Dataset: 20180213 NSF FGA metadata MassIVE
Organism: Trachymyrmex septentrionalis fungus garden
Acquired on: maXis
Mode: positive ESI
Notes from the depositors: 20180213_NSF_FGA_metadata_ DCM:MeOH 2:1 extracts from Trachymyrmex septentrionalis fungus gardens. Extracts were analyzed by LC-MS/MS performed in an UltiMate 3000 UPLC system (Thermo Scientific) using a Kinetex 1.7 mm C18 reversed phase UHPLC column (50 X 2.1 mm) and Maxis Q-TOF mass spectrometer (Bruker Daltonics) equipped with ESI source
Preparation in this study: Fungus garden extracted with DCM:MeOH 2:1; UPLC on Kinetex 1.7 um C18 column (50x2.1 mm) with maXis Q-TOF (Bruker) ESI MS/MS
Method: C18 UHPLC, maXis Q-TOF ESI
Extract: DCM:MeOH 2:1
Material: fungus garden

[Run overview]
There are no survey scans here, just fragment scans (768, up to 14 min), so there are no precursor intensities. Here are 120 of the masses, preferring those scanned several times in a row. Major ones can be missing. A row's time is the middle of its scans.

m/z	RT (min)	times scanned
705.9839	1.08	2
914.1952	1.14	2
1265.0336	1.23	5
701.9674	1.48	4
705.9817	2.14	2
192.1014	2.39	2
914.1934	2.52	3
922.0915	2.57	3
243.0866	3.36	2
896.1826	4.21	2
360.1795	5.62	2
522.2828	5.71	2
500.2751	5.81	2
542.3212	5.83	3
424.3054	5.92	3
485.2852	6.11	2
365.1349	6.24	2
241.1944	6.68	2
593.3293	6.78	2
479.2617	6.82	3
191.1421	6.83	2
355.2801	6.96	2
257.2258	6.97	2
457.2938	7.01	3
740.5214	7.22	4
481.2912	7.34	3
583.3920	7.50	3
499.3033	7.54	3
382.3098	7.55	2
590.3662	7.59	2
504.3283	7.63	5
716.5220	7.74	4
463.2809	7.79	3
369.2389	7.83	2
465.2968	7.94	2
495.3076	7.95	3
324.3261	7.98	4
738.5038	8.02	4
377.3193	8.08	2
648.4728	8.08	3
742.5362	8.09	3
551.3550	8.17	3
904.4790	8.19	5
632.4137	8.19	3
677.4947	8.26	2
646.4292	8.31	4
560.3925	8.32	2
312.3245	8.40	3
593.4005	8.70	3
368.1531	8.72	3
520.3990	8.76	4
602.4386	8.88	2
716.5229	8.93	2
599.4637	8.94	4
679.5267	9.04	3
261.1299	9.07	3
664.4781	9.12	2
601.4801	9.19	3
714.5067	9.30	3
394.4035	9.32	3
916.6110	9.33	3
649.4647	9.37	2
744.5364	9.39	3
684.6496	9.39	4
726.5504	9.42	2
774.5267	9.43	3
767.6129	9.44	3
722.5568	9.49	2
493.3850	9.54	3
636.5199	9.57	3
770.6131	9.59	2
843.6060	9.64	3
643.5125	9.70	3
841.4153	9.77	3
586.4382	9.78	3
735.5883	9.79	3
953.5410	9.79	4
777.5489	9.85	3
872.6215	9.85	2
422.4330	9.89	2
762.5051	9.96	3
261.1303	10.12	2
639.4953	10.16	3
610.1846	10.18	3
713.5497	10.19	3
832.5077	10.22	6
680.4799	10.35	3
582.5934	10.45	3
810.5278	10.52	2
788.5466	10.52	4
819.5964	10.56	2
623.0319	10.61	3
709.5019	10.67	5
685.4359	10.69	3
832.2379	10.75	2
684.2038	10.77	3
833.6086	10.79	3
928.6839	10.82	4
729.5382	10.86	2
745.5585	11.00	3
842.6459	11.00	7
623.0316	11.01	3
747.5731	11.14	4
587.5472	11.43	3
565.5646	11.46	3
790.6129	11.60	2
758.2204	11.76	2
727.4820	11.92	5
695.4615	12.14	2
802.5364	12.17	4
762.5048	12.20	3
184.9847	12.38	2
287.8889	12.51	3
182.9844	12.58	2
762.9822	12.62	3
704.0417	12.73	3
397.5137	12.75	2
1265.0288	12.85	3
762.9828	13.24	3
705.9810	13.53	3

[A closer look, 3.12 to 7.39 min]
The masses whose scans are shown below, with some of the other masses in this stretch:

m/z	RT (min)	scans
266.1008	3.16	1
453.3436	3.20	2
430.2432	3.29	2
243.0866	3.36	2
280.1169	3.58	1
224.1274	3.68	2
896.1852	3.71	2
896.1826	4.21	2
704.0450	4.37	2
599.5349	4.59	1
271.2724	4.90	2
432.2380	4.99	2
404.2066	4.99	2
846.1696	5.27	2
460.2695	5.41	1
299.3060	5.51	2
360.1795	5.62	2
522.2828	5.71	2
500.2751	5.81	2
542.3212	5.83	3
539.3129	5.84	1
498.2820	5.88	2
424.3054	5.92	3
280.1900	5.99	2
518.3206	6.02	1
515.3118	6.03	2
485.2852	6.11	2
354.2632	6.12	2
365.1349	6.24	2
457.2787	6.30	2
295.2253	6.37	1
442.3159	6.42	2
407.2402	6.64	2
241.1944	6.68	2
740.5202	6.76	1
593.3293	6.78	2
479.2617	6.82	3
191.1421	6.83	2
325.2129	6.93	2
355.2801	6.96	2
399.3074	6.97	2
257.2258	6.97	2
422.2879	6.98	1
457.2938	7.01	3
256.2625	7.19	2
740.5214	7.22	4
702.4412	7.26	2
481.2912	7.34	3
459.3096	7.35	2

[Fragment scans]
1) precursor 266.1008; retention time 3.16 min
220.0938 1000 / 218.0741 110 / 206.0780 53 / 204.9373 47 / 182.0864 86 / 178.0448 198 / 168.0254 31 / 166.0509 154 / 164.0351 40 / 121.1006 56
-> Neutral losses: CH2O2 to 220.0938. Low-mass fragments fit 121.1006 C9H13+. Formula: undetermined. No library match.

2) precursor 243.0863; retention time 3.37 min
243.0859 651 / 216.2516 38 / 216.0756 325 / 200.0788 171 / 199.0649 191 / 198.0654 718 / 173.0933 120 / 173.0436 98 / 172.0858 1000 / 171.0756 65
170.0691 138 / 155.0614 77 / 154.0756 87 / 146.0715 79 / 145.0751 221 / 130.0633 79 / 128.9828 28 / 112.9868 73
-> lumichrome, C12H10N4O2, [M+H]+, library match (level 2). SMILES n1c2cc(C)c(C)cc2nc2nc(O)nc(O)c12.
Fragment ions: 145.0751 = C9H9N2+; 172.0858 = C10H10N3+; 198.0654 = C11H8N3O+; 216.0756 = C11H10N3O2+; 243.0859 = C12H11N4O2+ precursor

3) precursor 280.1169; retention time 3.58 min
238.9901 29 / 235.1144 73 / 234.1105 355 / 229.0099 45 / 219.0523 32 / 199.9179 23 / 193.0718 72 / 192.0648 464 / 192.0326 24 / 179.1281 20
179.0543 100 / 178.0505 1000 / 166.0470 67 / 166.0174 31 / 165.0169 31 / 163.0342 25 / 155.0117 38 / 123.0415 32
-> Likely formula C14H17NO5 ([M+H]+, ion C14H18NO5+). Confidence 0.98. Likely class: Carboxylic acids and derivatives.
Fragment ions: 178.0505 = C9H8NO3+; 192.0648 = C10H10NO3+; 234.1105 = C13H16NO3+
Candidates for C14H17NO5 [M+H]+, with the chance of each: CC(C)CC(C(=O)O)N1Cc2c(O)cc(O)cc2C1=O (in silico) (22%); none of these (78%)

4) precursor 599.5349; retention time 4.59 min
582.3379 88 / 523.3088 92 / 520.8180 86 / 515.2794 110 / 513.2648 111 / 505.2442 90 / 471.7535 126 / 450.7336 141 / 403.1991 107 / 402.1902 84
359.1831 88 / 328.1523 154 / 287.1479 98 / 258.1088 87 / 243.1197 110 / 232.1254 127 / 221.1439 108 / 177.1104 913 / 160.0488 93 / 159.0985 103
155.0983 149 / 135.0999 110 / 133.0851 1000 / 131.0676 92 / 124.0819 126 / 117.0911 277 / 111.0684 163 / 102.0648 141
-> Best ion formula, uncertain: C35H71N2O5+. Confidence 0.58.
Fragment ions: 117.0911 = C6H13O2+; 135.0999 = C6H15O3+

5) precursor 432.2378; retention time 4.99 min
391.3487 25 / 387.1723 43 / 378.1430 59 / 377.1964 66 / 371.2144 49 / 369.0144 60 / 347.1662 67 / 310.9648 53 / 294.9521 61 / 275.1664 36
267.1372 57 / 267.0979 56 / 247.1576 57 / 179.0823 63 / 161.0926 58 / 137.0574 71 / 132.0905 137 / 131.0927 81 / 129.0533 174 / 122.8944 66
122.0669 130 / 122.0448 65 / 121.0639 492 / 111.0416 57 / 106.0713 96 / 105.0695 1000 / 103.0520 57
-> Likely formula C24H30O6 ([M+NH4]+, ion C24H34NO6+). Confidence 0.93.
Fragment ions: 105.0695 = C8H9+; 121.0639 = C8H9O+; 129.0533 = C6H9O3+; 267.1372 = C18H19O2+; 347.1662 = C23H23O3+; 377.1964 = C21H29O6+

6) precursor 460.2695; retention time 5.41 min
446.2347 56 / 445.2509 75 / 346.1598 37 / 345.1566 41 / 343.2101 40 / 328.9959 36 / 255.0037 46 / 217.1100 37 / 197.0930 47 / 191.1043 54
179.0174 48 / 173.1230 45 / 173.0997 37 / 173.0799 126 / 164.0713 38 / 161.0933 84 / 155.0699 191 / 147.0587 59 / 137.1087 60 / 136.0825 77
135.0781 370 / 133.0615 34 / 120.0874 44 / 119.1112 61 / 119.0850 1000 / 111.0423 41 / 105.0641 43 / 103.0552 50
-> Composition C26H38NO6+; not identified further. Confidence 0.98.
Fragment ions: 103.0552 = C8H7+; 119.0850 = C9H11+; 155.0699 = C8H11O3+; 173.0799 = C8H13O4+; 343.2101 = C18H31O6+

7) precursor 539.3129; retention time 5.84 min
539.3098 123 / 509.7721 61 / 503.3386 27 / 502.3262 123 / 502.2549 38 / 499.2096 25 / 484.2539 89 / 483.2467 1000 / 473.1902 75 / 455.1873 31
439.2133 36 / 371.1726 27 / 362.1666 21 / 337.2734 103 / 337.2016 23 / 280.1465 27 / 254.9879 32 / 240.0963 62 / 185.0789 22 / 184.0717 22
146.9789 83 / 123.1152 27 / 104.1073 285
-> Best ion formula, uncertain: C24H48N2O9P+. This ion alone may not settle the call. Confidence 0.50.
Fragment ions: 104.1073 = C5H14NO+; 483.2467 = C20H40N2O9P+; 539.3098 = C24H48N2O9P+ precursor

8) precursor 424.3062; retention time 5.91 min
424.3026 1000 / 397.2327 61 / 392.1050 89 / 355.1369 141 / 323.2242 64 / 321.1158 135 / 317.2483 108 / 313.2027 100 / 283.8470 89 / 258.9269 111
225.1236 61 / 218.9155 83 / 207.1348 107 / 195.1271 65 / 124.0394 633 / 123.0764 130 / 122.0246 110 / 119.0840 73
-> Best ion formula, uncertain: C24H42NO5+. This scan alone may not settle the call. Confidence 0.71.
Fragment ions: 119.0840 = C9H11+; 122.0246 = C6H4NO2+; 124.0394 = C6H6NO2+; 313.2027 = C17H29O5+; 317.2483 = C21H33O2+; 424.3026 = C24H42NO5+ precursor

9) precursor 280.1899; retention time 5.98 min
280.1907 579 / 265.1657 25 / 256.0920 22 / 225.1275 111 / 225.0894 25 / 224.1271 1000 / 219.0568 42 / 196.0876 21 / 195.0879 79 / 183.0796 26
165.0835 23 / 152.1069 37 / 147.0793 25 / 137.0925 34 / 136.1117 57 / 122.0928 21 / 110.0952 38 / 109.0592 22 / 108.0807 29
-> Likely formula C16H25NO3 ([M+H]+, ion C16H26NO3+). Confidence 0.93.
Fragment ions: 136.1117 = C9H14N+; 224.1271 = C12H18NO3+; 280.1907 = C16H26NO3+ precursor

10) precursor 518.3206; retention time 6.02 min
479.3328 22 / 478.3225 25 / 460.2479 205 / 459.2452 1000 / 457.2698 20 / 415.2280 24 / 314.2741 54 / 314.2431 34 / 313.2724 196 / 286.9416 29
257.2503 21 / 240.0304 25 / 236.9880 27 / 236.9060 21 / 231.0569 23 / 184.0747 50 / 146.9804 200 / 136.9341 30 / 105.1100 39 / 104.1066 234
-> [M+Na]+ of LPC 16:0, C24H50NO7P. Confidence 0.94.
Fragment ions: 104.1066 = C5H14NO+; 146.9804 = C2H5NaO4P+; 184.0747 = C12H10NO+; 313.2724 = C19H37O3+; 459.2452 = C21H41NaO7P+

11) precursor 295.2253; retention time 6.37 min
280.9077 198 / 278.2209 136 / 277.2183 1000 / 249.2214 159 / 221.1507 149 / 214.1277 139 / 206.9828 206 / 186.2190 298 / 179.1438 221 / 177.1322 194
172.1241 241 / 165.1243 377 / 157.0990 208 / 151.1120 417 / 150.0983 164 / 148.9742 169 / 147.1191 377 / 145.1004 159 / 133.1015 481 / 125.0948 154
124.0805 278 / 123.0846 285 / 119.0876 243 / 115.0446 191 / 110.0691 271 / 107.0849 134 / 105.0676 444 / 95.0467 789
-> Composition C18H31O3+; not identified further. Much of the strong signal is not assigned to this ion.

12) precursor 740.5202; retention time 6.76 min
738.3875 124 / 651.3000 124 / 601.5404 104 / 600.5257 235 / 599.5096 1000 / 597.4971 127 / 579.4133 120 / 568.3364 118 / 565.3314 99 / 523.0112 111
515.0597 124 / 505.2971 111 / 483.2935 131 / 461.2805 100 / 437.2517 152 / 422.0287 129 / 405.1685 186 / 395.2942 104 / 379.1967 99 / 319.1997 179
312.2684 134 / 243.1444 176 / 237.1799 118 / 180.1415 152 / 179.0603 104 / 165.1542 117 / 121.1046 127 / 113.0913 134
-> Best ion formula, uncertain: C41H75NO8P+.

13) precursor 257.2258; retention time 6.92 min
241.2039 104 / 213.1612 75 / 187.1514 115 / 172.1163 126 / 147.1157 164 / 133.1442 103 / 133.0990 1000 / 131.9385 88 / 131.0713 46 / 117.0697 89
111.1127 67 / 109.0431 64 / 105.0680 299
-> Best ion formula, uncertain: C19H29+. Possibly formed in the source. Much of the strong signal is not assigned to this ion.

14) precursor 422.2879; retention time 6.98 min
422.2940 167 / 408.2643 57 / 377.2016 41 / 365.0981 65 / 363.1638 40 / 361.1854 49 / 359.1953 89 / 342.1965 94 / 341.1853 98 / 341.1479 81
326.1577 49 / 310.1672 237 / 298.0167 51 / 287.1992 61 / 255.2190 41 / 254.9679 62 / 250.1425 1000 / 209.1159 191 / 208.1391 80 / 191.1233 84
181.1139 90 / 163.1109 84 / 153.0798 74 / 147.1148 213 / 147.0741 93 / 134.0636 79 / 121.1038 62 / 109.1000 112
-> Best ion formula, uncertain: C24H40NO5+. This scan alone may not settle the call. Confidence 0.82.
Fragment ions: 109.1000 = C8H13+; 163.1109 = C11H15O+; 209.1159 = C12H17O3+; 250.1425 = C14H20NO3+; 287.1992 = C19H27O2+; 422.2940 = C24H40NO5+ precursor

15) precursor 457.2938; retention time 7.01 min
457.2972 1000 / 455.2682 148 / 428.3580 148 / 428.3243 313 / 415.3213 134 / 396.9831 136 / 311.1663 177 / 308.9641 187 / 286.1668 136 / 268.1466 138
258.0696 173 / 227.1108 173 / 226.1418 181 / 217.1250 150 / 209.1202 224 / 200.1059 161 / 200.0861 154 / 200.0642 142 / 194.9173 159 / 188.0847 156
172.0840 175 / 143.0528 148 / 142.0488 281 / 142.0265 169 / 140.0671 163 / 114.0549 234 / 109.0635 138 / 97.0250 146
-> Best ion formula, uncertain: C28H41O5+. This scan alone may not settle the call. Much of the strong signal is not assigned to this ion.

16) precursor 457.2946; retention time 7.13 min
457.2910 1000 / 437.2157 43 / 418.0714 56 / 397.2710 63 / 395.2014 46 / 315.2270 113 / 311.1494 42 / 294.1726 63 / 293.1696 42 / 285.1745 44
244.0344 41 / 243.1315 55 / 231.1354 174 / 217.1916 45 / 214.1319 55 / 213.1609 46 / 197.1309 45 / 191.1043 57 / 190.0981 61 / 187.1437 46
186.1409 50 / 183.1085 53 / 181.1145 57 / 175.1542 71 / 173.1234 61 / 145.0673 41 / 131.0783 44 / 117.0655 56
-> Best ion formula, uncertain: C28H41O5+. This scan alone may not settle the call.

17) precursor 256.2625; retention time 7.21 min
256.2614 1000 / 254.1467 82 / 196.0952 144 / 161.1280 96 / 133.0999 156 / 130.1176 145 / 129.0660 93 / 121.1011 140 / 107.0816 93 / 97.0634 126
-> Composition C16H34NO+; not identified further. This scan alone may not settle the call.

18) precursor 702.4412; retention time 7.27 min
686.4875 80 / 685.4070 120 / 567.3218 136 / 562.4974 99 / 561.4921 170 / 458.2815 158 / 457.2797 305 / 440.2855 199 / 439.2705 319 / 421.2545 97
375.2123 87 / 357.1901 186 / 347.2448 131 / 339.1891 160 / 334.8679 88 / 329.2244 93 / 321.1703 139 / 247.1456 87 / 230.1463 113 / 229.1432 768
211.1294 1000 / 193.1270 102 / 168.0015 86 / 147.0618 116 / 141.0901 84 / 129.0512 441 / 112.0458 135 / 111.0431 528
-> Likely formula C36H60O12 ([M+NH4]+, ion C36H64NO12+). Confidence 0.71.
Fragment ions: 111.0431 = C6H7O2+; 141.0901 = C8H13O2+; 229.1432 = C12H21O4+; 247.1456 = C19H19+; 321.1703 = C18H25O5+; 329.2244 = C25H29+; 357.1901 = C18H29O7+; 375.2123 = C29H27+; 421.2545 = C24H37O6+; 439.2705 = C24H39O7+; 440.2855 = C20H42NO9+; 457.2797 = C24H41O8+

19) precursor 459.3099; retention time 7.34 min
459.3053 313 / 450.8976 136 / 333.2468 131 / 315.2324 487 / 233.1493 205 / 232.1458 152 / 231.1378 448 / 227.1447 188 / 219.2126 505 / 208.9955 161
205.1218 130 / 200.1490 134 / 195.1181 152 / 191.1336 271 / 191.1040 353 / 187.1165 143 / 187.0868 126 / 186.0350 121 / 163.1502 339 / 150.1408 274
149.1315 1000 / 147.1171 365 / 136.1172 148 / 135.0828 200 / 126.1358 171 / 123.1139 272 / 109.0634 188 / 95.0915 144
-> Best ion formula, uncertain: C28H43O5+.

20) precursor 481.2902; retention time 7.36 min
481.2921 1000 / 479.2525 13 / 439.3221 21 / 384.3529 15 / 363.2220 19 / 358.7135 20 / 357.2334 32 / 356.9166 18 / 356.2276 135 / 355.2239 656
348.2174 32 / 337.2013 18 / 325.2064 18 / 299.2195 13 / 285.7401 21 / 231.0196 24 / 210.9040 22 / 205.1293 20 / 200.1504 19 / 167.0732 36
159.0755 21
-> Likely formula C28H42O5 ([M+Na]+, ion C28H42NaO5+). This scan alone may not settle the call. Confidence 0.74.
Candidates for C28H42O5 [M+Na]+, with the chance of each: Chaxine B, CC(C)C(C)C=CC(C)C1CCC2C(=CC(=O)OC3(C)CCC(O)CC3=O)C(=O)CCC21C (29%); none of these (71%)

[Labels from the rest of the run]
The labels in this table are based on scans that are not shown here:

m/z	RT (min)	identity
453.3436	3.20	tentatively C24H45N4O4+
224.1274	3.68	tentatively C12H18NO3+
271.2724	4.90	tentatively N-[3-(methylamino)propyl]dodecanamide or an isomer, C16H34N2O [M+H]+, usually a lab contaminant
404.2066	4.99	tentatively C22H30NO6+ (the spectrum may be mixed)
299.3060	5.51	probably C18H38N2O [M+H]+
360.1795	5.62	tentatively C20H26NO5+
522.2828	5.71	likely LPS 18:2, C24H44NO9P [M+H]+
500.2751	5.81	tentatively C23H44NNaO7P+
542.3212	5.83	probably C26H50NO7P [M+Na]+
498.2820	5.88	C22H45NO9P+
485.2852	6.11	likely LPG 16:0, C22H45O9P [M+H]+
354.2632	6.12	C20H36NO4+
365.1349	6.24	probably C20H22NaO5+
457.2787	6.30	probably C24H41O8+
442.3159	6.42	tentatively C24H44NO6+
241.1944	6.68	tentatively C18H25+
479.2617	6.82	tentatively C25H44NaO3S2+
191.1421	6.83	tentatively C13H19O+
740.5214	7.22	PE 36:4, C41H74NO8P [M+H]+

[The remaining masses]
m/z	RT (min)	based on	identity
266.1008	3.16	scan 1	unknown
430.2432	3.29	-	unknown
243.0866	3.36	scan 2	putatively lumichrome, C12H10N4O2 [M+H]+
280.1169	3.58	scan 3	probably C14H17NO5 [M+H]+
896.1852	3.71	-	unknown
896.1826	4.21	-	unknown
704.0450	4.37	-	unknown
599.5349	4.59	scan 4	tentatively C35H71N2O5+
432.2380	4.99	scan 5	probably C24H30O6 [M+NH4]+
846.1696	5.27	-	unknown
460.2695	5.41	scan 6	C26H38NO6+
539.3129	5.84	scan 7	tentatively C24H48N2O9P+
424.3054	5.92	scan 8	tentatively C24H42NO5+
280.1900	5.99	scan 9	probably C16H25NO3 [M+H]+
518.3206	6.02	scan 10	LPC 16:0, C24H50NO7P [M+Na]+
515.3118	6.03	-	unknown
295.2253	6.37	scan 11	probably C18H31O3+ (the spectrum may be mixed)
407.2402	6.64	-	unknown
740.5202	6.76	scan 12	tentatively C41H75NO8P+
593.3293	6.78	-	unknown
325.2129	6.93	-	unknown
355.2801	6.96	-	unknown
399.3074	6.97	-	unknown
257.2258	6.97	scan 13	tentatively C19H29+ (the spectrum may be mixed)
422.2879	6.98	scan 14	tentatively C24H40NO5+
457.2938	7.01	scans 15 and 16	tentatively C28H41O5+ (the spectrum may be mixed)
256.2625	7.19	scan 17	probably C16H34NO+
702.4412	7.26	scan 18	probably C36H60O12 [M+NH4]+
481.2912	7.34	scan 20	probably C28H42O5 [M+Na]+
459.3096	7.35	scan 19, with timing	probably [M+H]+ of the molecule that gives 481.2912 (C28H42O5)

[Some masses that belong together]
- At 7.34 min, 2 masses probably come from one molecule, C28H42O5: 481.2912 [M+Na]+ and 459.3096 [M+H]+.